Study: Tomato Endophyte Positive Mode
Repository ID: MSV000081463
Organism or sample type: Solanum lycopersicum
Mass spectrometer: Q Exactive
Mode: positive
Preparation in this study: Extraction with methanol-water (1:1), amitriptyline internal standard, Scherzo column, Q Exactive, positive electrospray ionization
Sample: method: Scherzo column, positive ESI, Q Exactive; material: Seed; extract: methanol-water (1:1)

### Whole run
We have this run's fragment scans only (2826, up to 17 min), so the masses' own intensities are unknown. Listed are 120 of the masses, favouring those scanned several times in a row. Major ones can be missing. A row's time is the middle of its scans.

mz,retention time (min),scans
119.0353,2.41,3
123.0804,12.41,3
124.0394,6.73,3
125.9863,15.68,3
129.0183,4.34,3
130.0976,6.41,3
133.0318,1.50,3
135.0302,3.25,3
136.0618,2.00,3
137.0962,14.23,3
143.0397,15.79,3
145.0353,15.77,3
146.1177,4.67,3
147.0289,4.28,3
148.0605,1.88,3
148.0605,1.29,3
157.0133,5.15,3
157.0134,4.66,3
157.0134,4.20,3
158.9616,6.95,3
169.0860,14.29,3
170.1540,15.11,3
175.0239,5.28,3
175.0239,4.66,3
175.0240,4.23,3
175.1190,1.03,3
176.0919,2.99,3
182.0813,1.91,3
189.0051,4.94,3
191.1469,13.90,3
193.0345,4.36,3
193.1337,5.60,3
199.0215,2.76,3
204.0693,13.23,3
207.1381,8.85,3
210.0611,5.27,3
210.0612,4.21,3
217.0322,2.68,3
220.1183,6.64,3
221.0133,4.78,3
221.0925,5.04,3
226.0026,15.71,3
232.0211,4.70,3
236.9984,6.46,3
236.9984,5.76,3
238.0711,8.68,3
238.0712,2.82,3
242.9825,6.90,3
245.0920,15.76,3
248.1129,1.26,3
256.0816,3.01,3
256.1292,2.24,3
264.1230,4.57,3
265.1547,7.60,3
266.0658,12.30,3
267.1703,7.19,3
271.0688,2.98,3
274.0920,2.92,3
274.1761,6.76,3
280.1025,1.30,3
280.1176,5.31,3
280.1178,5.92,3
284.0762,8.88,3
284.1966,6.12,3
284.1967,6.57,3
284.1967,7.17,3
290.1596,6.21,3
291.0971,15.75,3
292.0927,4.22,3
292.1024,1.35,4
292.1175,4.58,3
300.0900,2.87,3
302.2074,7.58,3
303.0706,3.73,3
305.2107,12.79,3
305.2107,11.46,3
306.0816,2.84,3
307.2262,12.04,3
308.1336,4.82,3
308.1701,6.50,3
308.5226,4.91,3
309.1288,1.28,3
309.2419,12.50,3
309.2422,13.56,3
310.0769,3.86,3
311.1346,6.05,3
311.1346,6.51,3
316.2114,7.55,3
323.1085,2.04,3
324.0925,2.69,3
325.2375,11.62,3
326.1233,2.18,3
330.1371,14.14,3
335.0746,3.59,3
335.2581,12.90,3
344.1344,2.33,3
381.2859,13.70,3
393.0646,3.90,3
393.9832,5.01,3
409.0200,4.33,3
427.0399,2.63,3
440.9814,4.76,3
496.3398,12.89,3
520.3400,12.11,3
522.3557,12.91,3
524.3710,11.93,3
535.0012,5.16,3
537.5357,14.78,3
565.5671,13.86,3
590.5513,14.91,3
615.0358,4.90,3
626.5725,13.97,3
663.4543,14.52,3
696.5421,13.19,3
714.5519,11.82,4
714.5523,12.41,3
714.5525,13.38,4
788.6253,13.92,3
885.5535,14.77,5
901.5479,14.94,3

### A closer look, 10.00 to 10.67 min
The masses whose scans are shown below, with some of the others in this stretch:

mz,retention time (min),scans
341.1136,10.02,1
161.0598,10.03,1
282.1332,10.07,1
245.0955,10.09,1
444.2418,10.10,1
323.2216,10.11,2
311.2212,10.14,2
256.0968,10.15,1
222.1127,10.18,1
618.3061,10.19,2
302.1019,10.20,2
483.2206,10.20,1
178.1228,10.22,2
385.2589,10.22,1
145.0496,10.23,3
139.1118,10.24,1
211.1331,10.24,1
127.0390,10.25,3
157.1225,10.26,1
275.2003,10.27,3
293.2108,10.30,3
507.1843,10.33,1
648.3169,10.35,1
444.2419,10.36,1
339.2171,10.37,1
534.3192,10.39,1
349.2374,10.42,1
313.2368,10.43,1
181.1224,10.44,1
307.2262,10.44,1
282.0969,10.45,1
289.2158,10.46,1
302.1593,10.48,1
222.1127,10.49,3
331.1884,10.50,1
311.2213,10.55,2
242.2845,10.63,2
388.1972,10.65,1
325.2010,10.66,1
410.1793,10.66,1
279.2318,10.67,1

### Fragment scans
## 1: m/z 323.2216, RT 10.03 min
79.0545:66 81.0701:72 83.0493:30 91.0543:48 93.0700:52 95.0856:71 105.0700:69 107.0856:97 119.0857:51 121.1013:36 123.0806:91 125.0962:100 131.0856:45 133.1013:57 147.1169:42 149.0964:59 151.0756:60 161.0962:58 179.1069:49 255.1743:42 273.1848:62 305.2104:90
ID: The ion is C19H31O4+. Confidence 1.00.
Peak formulas, by exact mass:
  m/z 79.0545 C6H7+
  m/z 81.0701 C6H9+
  m/z 83.0493 C5H7O+
  m/z 91.0543 C7H7+
  m/z 93.0700 C7H9+
  m/z 95.0856 C7H11+
  m/z 105.0700 C8H9+
  m/z 107.0856 C8H11+
  m/z 119.0857 C9H11+
  m/z 121.1013 C9H13+
  m/z 123.0806 C8H11O+
  m/z 125.0962 C8H13O+
  m/z 131.0856 C10H11+
  m/z 133.1013 C10H13+
  m/z 147.1169 C11H15+
  m/z 149.0964 C10H13O+
  m/z 151.0756 C9H11O2+
  m/z 161.0962 C11H13O+
  m/z 179.1069 C11H15O2+
  m/z 255.1743 C18H23O+
  m/z 273.1848 C18H25O2+
  m/z 305.2104 C19H29O3+

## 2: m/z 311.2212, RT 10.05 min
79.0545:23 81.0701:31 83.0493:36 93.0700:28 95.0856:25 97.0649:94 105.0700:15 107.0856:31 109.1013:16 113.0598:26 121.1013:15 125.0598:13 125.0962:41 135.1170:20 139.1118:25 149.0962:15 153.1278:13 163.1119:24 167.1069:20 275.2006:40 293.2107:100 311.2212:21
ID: The ion is C18H31O4+. Confidence 1.00. Class: Fatty Acyls.
Peak formulas, by exact mass:
  m/z 79.0545 C6H7+
  m/z 81.0701 C6H9+
  m/z 83.0493 C5H7O+
  m/z 93.0700 C7H9+
  m/z 95.0856 C7H11+
  m/z 97.0649 C6H9O+
  m/z 105.0700 C8H9+
  m/z 107.0856 C8H11+
  m/z 109.1013 C8H13+
  m/z 113.0598 C6H9O2+
  m/z 121.1013 C9H13+
  m/z 125.0598 C7H9O2+
  m/z 125.0962 C8H13O+
  m/z 135.1170 C10H15+
  m/z 139.1118 C9H15O+
  m/z 149.0962 C10H13O+
  m/z 153.1278 C10H17O+
  m/z 163.1119 C11H15O+
  m/z 167.1069 C10H15O2+
  m/z 275.2006 C18H27O2+
  m/z 293.2107 C18H29O3+
  m/z 311.2212 C18H31O4+ precursor

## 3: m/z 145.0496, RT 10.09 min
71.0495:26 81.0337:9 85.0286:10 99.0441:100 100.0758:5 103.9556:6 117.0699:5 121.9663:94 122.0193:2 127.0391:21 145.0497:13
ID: The ion is C6H9O4+. Confidence 1.00.
Peak formulas, by exact mass:
  m/z 71.0495 C4H7O+
  m/z 81.0337 C5H5O+
  m/z 85.0286 C4H5O2+
  m/z 99.0441 C5H7O2+
  m/z 127.0391 C6H7O3+
  m/z 145.0497 C6H9O4+ precursor

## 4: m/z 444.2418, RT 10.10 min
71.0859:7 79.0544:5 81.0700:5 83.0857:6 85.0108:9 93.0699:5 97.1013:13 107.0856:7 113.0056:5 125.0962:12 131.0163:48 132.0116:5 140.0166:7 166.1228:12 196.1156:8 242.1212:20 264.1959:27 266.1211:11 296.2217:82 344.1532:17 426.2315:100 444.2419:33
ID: Ion C22H38NO6S+, likely [M+H]+ of C22H37NO6S; structure open. Confidence 0.72.
Peak formulas, by exact mass:
  m/z 71.0859 C5H11+
  m/z 79.0544 C6H7+
  m/z 81.0700 C6H9+
  m/z 83.0857 C6H11+
  m/z 85.0108 C4H5S+
  m/z 93.0699 C7H9+
  m/z 97.1013 C7H13+
  m/z 107.0856 C8H11+
  m/z 113.0056 C5H5OS+
  m/z 125.0962 C8H13O+
  m/z 131.0163 C5H7O2S+
  m/z 132.0116 C4H6NO2S+
  m/z 140.0166 C6H6NOS+
  m/z 166.1228 C10H16NO+
  m/z 196.1156 C11H18NS+
  m/z 242.1212 C12H20NO2S+
  m/z 264.1959 C16H26NO2+
  m/z 266.1211 C14H20NO2S+
  m/z 296.2217 C17H30NO3+
  m/z 344.1532 C16H26NO5S+
  m/z 426.2315 C22H36NO5S+
  m/z 444.2419 C22H38NO6S+ precursor

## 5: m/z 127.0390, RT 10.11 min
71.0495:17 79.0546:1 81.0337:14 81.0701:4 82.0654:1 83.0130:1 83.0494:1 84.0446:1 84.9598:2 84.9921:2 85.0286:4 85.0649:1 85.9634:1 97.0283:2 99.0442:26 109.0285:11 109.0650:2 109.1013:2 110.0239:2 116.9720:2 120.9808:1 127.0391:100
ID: The ion is C6H7O3+. Confidence 1.00.
Peak formulas, by exact mass:
  m/z 71.0495 C4H7O+
  m/z 81.0337 C5H5O+
  m/z 83.0130 C4H3O2+
  m/z 83.0494 C5H7O+
  m/z 84.9921 C3HO3+
  m/z 85.0286 C4H5O2+
  m/z 97.0283 C5H5O2+
  m/z 99.0442 C5H7O2+
  m/z 109.0285 C6H5O2+
  m/z 127.0391 C6H7O3+ precursor

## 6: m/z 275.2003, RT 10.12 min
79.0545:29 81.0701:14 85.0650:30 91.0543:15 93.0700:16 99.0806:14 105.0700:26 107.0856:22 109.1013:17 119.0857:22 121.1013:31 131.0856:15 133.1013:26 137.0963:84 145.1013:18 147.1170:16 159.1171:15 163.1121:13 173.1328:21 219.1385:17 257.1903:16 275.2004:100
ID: The ion is C18H27O2+. Confidence 1.00.
Peak formulas, by exact mass:
  m/z 79.0545 C6H7+
  m/z 81.0701 C6H9+
  m/z 85.0650 C5H9O+
  m/z 91.0543 C7H7+
  m/z 93.0700 C7H9+
  m/z 99.0806 C6H11O+
  m/z 105.0700 C8H9+
  m/z 107.0856 C8H11+
  m/z 109.1013 C8H13+
  m/z 119.0857 C9H11+
  m/z 121.1013 C9H13+
  m/z 131.0856 C10H11+
  m/z 133.1013 C10H13+
  m/z 137.0963 C9H13O+
  m/z 145.1013 C11H13+
  m/z 147.1170 C11H15+
  m/z 159.1171 C12H15+
  m/z 163.1121 C11H15O+
  m/z 173.1328 C13H17+
  m/z 219.1385 C14H19O2+
  m/z 257.1903 C18H25O+
  m/z 275.2004 C18H27O2+ precursor

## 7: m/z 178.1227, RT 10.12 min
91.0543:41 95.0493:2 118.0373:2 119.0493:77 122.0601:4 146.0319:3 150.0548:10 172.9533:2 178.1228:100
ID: The ion is C11H16NO+. Confidence 1.00.
Peak formulas, by exact mass:
  m/z 91.0543 C7H7+
  m/z 119.0493 C8H7O+
  m/z 122.0601 C7H8NO+
  m/z 178.1228 C11H16NO+ precursor

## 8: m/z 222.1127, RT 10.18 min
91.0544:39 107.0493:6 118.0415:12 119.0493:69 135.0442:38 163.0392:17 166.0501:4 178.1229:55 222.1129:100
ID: The ion is C12H16NO3+. Confidence 1.00.
Peak formulas, by exact mass:
  m/z 91.0544 C7H7+
  m/z 107.0493 C7H7O+
  m/z 118.0415 C8H6O+•
  m/z 119.0493 C8H7O+
  m/z 135.0442 C8H7O2+
  m/z 163.0392 C9H7O3+
  m/z 166.0501 C8H8NO3+
  m/z 178.1229 C11H16NO+
  m/z 222.1129 C12H16NO3+ precursor

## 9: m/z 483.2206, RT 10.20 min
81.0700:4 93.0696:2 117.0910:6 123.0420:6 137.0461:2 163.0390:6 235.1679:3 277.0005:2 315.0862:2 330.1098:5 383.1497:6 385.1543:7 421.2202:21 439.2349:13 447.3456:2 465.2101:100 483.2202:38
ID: Ion C22H36NaO10+, likely [M+Na]+ of C22H36O10; structure open. Confidence 0.89.
Peak formulas, by exact mass:
  m/z 81.0700 C6H9+
  m/z 117.0910 C6H13O2+
  m/z 123.0420 C5H8NaO2+
  m/z 163.0390 C9H7O3+
  m/z 421.2202 C21H34NaO7+
  m/z 465.2101 C22H34NaO9+
  m/z 483.2202 C22H36NaO10+ precursor

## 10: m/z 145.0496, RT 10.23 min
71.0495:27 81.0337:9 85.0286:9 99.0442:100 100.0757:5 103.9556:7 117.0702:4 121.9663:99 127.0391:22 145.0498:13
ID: The ion is C6H9O4+. Confidence 1.00.
Peak formulas, by exact mass:
  m/z 71.0495 C4H7O+
  m/z 81.0337 C5H5O+
  m/z 85.0286 C4H5O2+
  m/z 99.0442 C5H7O2+
  m/z 127.0391 C6H7O3+
  m/z 145.0498 C6H9O4+ precursor

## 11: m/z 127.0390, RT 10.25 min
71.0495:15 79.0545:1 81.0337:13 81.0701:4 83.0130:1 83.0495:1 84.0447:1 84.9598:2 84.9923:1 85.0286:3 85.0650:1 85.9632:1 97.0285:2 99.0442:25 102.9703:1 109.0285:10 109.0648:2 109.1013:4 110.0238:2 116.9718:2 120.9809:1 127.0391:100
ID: The ion is C6H7O3+. Confidence 1.00.
Peak formulas, by exact mass:
  m/z 71.0495 C4H7O+
  m/z 81.0337 C5H5O+
  m/z 83.0130 C4H3O2+
  m/z 83.0495 C5H7O+
  m/z 84.9923 C3HO3+
  m/z 85.0286 C4H5O2+
  m/z 97.0285 C5H5O2+
  m/z 99.0442 C5H7O2+
  m/z 109.0285 C6H5O2+
  m/z 127.0391 C6H7O3+ precursor

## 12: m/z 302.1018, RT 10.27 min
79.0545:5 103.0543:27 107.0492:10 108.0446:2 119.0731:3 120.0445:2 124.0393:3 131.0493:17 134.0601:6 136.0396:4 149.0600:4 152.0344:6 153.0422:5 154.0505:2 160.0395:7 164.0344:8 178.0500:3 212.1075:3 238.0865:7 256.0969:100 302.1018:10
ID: Ion C16H16NO5+, likely [M+H]+ of C16H15NO5; structure open. Confidence 0.99. Class: Carboxylic acids and derivatives.
Chance of each structure for C16H15NO5 [M+H]+:
  O=C(O)c1ccc(O)c(NC(Cc2ccccc2)C(=O)O)c1, p=14%
  none of these, p=86%
Peak formulas, by exact mass:
  m/z 79.0545 C6H7+
  m/z 103.0543 C8H7+
  m/z 107.0492 C7H7O+
  m/z 131.0493 C9H7O+
  m/z 134.0601 C8H8NO+
  m/z 152.0344 C7H6NO3+
  m/z 160.0395 C9H6NO2+
  m/z 164.0344 C8H6NO3+
  m/z 238.0865 C15H12NO2+
  m/z 256.0969 C15H14NO3+
  m/z 302.1018 C16H16NO5+ precursor

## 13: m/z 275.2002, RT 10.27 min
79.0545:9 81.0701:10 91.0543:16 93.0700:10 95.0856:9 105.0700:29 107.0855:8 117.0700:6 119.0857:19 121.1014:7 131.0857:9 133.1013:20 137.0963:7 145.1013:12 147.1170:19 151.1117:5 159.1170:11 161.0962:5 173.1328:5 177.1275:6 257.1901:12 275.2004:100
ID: The ion is C18H27O2+. Confidence 1.00. Class: Fatty Acyls.
Peak formulas, by exact mass:
  m/z 79.0545 C6H7+
  m/z 81.0701 C6H9+
  m/z 91.0543 C7H7+
  m/z 93.0700 C7H9+
  m/z 95.0856 C7H11+
  m/z 105.0700 C8H9+
  m/z 107.0855 C8H11+
  m/z 117.0700 C9H9+
  m/z 119.0857 C9H11+
  m/z 121.1014 C9H13+
  m/z 131.0857 C10H11+
  m/z 133.1013 C10H13+
  m/z 137.0963 C9H13O+
  m/z 145.1013 C11H13+
  m/z 147.1170 C11H15+
  m/z 151.1117 C10H15O+
  m/z 159.1170 C12H15+
  m/z 161.0962 C11H13O+
  m/z 173.1328 C13H17+
  m/z 177.1275 C12H17O+
  m/z 257.1901 C18H25O+
  m/z 275.2004 C18H27O2+ precursor

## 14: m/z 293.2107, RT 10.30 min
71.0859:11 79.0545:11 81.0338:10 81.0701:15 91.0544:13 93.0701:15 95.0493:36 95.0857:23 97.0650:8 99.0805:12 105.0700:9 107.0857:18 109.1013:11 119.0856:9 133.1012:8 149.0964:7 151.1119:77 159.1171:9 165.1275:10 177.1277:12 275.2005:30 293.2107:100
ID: The ion is C18H29O3+. Confidence 1.00.
Peak formulas, by exact mass:
  m/z 71.0859 C5H11+
  m/z 79.0545 C6H7+
  m/z 81.0338 C5H5O+
  m/z 81.0701 C6H9+
  m/z 91.0544 C7H7+
  m/z 93.0701 C7H9+
  m/z 95.0493 C6H7O+
  m/z 95.0857 C7H11+
  m/z 97.0650 C6H9O+
  m/z 99.0805 C6H11O+
  m/z 105.0700 C8H9+
  m/z 107.0857 C8H11+
  m/z 109.1013 C8H13+
  m/z 119.0856 C9H11+
  m/z 133.1012 C10H13+
  m/z 149.0964 C10H13O+
  m/z 151.1119 C10H15O+
  m/z 159.1171 C12H15+
  m/z 165.1275 C11H17O+
  m/z 177.1277 C12H17O+
  m/z 275.2005 C18H27O2+
  m/z 293.2107 C18H29O3+ precursor

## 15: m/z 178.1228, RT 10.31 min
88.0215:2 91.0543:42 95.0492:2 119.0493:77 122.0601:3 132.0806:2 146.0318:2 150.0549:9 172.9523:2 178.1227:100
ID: The ion is C11H16NO+. Confidence 1.00.
Peak formulas, by exact mass:
  m/z 91.0543 C7H7+
  m/z 119.0493 C8H7O+
  m/z 122.0601 C7H8NO+
  m/z 178.1227 C11H16NO+ precursor

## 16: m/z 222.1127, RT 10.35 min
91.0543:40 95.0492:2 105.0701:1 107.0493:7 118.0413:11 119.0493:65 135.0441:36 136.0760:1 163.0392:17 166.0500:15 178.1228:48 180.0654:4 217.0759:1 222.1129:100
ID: The ion is C12H16NO3+. Confidence 1.00.
Peak formulas, by exact mass:
  m/z 91.0543 C7H7+
  m/z 107.0493 C7H7O+
  m/z 118.0413 C8H6O+•
  m/z 119.0493 C8H7O+
  m/z 135.0441 C8H7O2+
  m/z 163.0392 C9H7O3+
  m/z 166.0500 C8H8NO3+
  m/z 178.1228 C11H16NO+
  m/z 180.0654 C9H10NO3+
  m/z 222.1129 C12H16NO3+ precursor

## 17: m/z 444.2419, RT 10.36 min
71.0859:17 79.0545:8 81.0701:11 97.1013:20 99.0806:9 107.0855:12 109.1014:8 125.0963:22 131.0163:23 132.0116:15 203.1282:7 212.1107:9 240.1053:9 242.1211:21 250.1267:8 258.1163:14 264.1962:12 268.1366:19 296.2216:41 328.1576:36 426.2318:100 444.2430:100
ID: Ion C22H38NO6S+, likely [M+H]+ of C22H37NO6S; structure open. Confidence 0.83. Class: Carboxylic acids and derivatives.
Peak formulas, by exact mass:
  m/z 71.0859 C5H11+
  m/z 79.0545 C6H7+
  m/z 81.0701 C6H9+
  m/z 97.1013 C7H13+
  m/z 99.0806 C6H11O+
  m/z 107.0855 C8H11+
  m/z 109.1014 C8H13+
  m/z 125.0963 C8H13O+
  m/z 131.0163 C5H7O2S+
  m/z 132.0116 C4H6NO2S+
  m/z 203.1282 C10H19O4+
  m/z 212.1107 C11H18NOS+
  m/z 240.1053 C12H18NO2S+
  m/z 242.1211 C12H20NO2S+
  m/z 250.1267 C14H20NOS+
  m/z 258.1163 C12H20NO3S+
  m/z 264.1962 C16H26NO2+
  m/z 268.1366 C14H22NO2S+
  m/z 296.2216 C17H30NO3+
  m/z 328.1576 C16H26NO4S+
  m/z 426.2318 C22H36NO5S+
  m/z 444.2430 C22H38NO6S+ precursor

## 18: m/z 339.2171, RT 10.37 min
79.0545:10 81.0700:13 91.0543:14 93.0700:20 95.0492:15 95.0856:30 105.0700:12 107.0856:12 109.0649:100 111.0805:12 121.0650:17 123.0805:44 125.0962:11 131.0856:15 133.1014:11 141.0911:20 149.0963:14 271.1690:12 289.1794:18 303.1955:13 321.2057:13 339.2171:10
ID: The ion is C19H31O5+. Confidence 1.00.
Peak formulas, by exact mass:
  m/z 79.0545 C6H7+
  m/z 81.0700 C6H9+
  m/z 91.0543 C7H7+
  m/z 93.0700 C7H9+
  m/z 95.0492 C6H7O+
  m/z 95.0856 C7H11+
  m/z 105.0700 C8H9+
  m/z 107.0856 C8H11+
  m/z 109.0649 C7H9O+
  m/z 111.0805 C7H11O+
  m/z 121.0650 C8H9O+
  m/z 123.0805 C8H11O+
  m/z 125.0962 C8H13O+
  m/z 131.0856 C10H11+
  m/z 133.1014 C10H13+
  m/z 141.0911 C8H13O2+
  m/z 149.0963 C10H13O+
  m/z 271.1690 C18H23O2+
  m/z 289.1794 C18H25O3+
  m/z 303.1955 C19H27O3+
  m/z 321.2057 C19H29O4+
  m/z 339.2171 C19H31O5+ precursor

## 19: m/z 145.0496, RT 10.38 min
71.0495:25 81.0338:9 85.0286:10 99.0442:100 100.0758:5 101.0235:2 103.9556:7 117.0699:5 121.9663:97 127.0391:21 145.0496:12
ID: The ion is C6H9O4+. Confidence 1.00.
Peak formulas, by exact mass:
  m/z 71.0495 C4H7O+
  m/z 81.0338 C5H5O+
  m/z 85.0286 C4H5O2+
  m/z 99.0442 C5H7O2+
  m/z 127.0391 C6H7O3+
  m/z 145.0496 C6H9O4+ precursor

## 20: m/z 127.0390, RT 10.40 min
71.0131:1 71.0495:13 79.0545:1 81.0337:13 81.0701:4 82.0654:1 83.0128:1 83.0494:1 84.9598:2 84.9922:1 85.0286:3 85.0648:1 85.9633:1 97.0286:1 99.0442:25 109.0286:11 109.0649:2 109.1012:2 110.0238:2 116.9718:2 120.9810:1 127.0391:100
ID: The ion is C6H7O3+. Confidence 1.00.
Peak formulas, by exact mass:
  m/z 71.0495 C4H7O+
  m/z 81.0337 C5H5O+
  m/z 83.0128 C4H3O2+
  m/z 83.0494 C5H7O+
  m/z 85.0286 C4H5O2+
  m/z 97.0286 C5H5O2+
  m/z 99.0442 C5H7O2+
  m/z 109.0286 C6H5O2+
  m/z 127.0391 C6H7O3+ precursor

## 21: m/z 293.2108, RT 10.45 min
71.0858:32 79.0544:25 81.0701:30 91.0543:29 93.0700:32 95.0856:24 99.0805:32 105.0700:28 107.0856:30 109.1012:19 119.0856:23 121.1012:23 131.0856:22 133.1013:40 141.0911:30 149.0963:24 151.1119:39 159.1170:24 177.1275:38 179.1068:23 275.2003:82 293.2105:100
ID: The ion is C18H29O3+. Confidence 1.00.
Peak formulas, by exact mass:
  m/z 71.0858 C5H11+
  m/z 79.0544 C6H7+
  m/z 81.0701 C6H9+
  m/z 91.0543 C7H7+
  m/z 93.0700 C7H9+
  m/z 95.0856 C7H11+
  m/z 99.0805 C6H11O+
  m/z 105.0700 C8H9+
  m/z 107.0856 C8H11+
  m/z 109.1012 C8H13+
  m/z 119.0856 C9H11+
  m/z 121.1012 C9H13+
  m/z 131.0856 C10H11+
  m/z 133.1013 C10H13+
  m/z 141.0911 C8H13O2+
  m/z 149.0963 C10H13O+
  m/z 151.1119 C10H15O+
  m/z 159.1170 C12H15+
  m/z 177.1275 C12H17O+
  m/z 179.1068 C11H15O2+
  m/z 275.2003 C18H27O2+
  m/z 293.2105 C18H29O3+ precursor

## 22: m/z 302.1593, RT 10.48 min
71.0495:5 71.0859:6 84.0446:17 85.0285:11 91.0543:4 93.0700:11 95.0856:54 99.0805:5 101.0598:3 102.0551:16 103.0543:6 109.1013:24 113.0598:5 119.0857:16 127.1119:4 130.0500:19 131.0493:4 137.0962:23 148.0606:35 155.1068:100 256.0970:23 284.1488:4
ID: The ion is C14H24NO6+. Confidence 0.93. Class: Carboxylic acids and derivatives.
Peak formulas, by exact mass:
  m/z 71.0495 C4H7O+
  m/z 71.0859 C5H11+
  m/z 84.0446 C4H6NO+
  m/z 85.0285 C4H5O2+
  m/z 93.0700 C7H9+
  m/z 95.0856 C7H11+
  m/z 99.0805 C6H11O+
  m/z 102.0551 C4H8NO2+
  m/z 103.0543 C8H7+
  m/z 109.1013 C8H13+
  m/z 113.0598 C6H9O2+
  m/z 119.0857 C9H11+
  m/z 130.0500 C5H8NO3+
  m/z 131.0493 C9H7O+
  m/z 137.0962 C9H13O+
  m/z 148.0606 C5H10NO4+
  m/z 155.1068 C9H15O2+

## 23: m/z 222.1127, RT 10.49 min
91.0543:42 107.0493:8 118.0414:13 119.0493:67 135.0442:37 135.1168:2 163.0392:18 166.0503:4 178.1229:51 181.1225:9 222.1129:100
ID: The ion is C12H16NO3+. Confidence 1.00.
Peak formulas, by exact mass:
  m/z 91.0543 C7H7+
  m/z 107.0493 C7H7O+
  m/z 118.0414 C8H6O+•
  m/z 119.0493 C8H7O+
  m/z 135.0442 C8H7O2+
  m/z 163.0392 C9H7O3+
  m/z 166.0503 C8H8NO3+
  m/z 178.1229 C11H16NO+
  m/z 222.1129 C12H16NO3+ precursor

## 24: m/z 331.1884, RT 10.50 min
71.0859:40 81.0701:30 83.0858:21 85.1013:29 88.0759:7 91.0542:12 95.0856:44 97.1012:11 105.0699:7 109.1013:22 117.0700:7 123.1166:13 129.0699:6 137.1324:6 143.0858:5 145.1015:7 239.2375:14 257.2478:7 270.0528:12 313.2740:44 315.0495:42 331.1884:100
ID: Ion C18H28NaO4+, likely [M+Na]+ of C18H28O4; structure open. Confidence 0.91.
Peak formulas, by exact mass:
  m/z 71.0859 C5H11+
  m/z 81.0701 C6H9+
  m/z 83.0858 C6H11+
  m/z 85.1013 C6H13+
  m/z 91.0542 C7H7+
  m/z 95.0856 C7H11+
  m/z 97.1012 C7H13+
  m/z 105.0699 C8H9+
  m/z 109.1013 C8H13+
  m/z 117.0700 C9H9+
  m/z 123.1166 C9H15+
  m/z 129.0699 C10H9+
  m/z 137.1324 C10H17+
  m/z 143.0858 C11H11+
  m/z 145.1015 C11H13+
  m/z 331.1884 C18H28NaO4+ precursor

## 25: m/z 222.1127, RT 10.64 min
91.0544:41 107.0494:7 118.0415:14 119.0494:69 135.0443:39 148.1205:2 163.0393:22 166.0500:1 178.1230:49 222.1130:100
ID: The ion is C12H16NO3+. Confidence 1.00.
Peak formulas, by exact mass:
  m/z 91.0544 C7H7+
  m/z 107.0494 C7H7O+
  m/z 118.0415 C8H6O+•
  m/z 119.0494 C8H7O+
  m/z 135.0443 C8H7O2+
  m/z 163.0393 C9H7O3+
  m/z 178.1230 C11H16NO+
  m/z 222.1130 C12H16NO3+ precursor

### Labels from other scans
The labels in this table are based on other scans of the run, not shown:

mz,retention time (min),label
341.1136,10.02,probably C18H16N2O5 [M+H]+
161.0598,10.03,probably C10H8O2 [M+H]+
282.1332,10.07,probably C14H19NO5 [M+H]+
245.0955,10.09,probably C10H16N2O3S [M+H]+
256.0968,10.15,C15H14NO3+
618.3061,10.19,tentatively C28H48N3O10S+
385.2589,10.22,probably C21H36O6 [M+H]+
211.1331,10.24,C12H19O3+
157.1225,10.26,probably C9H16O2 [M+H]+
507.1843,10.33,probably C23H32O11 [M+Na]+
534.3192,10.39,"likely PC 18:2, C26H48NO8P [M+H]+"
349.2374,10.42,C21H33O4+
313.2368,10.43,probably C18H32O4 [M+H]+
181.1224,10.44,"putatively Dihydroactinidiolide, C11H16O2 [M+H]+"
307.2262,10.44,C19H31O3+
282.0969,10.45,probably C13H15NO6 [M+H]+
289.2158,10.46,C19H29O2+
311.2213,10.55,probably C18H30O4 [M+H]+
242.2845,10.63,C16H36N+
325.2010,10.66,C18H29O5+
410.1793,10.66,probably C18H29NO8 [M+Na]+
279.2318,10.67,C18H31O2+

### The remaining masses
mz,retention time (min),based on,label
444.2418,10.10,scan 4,probably C22H37NO6S [M+H]+
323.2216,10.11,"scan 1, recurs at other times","C19H31O4+ (perhaps background, or a peak's tail)"
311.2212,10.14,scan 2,C18H31O4+
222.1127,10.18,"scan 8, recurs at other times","C12H16NO3+ (perhaps background, or a peak's tail)"
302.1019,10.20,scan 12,probably C16H15NO5 [M+H]+
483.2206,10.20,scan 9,probably C22H36O10 [M+Na]+
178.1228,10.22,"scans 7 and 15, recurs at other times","C11H16NO+ (perhaps background, or a peak's tail)"
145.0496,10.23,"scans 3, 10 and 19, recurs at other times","C6H9O4+ (perhaps background, or a peak's tail)"
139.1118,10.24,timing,probably [M+H-H2O]+ of the molecule that gives 157.1225 (C9H16O2)
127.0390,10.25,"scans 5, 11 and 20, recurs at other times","C6H7O3+ (perhaps background, or a peak's tail)"
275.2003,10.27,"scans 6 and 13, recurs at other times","C18H27O2+ (perhaps background, or a peak's tail)"
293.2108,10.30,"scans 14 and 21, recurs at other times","C18H29O3+ (perhaps background, or a peak's tail)"
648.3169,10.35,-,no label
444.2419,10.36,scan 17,probably C22H37NO6S [M+H]+
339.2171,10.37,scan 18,C19H31O5+
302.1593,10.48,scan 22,C14H24NO6+
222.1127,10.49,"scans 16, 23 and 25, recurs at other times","C12H16NO3+ (perhaps background, or a peak's tail)"
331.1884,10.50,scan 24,probably C18H28O4 [M+Na]+
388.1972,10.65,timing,probably [M+H]+ of the molecule that gives 410.1793 (C18H29NO8)

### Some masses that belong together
- At 10.26 min, 2 masses probably come from one molecule, C9H16O2: 157.1225 [M+H]+ and 139.1118 [M+H-H2O]+.
- At 10.66 min, 2 masses probably come from one molecule, C18H29NO8: 410.1793 [M+Na]+ and 388.1972 [M+H]+.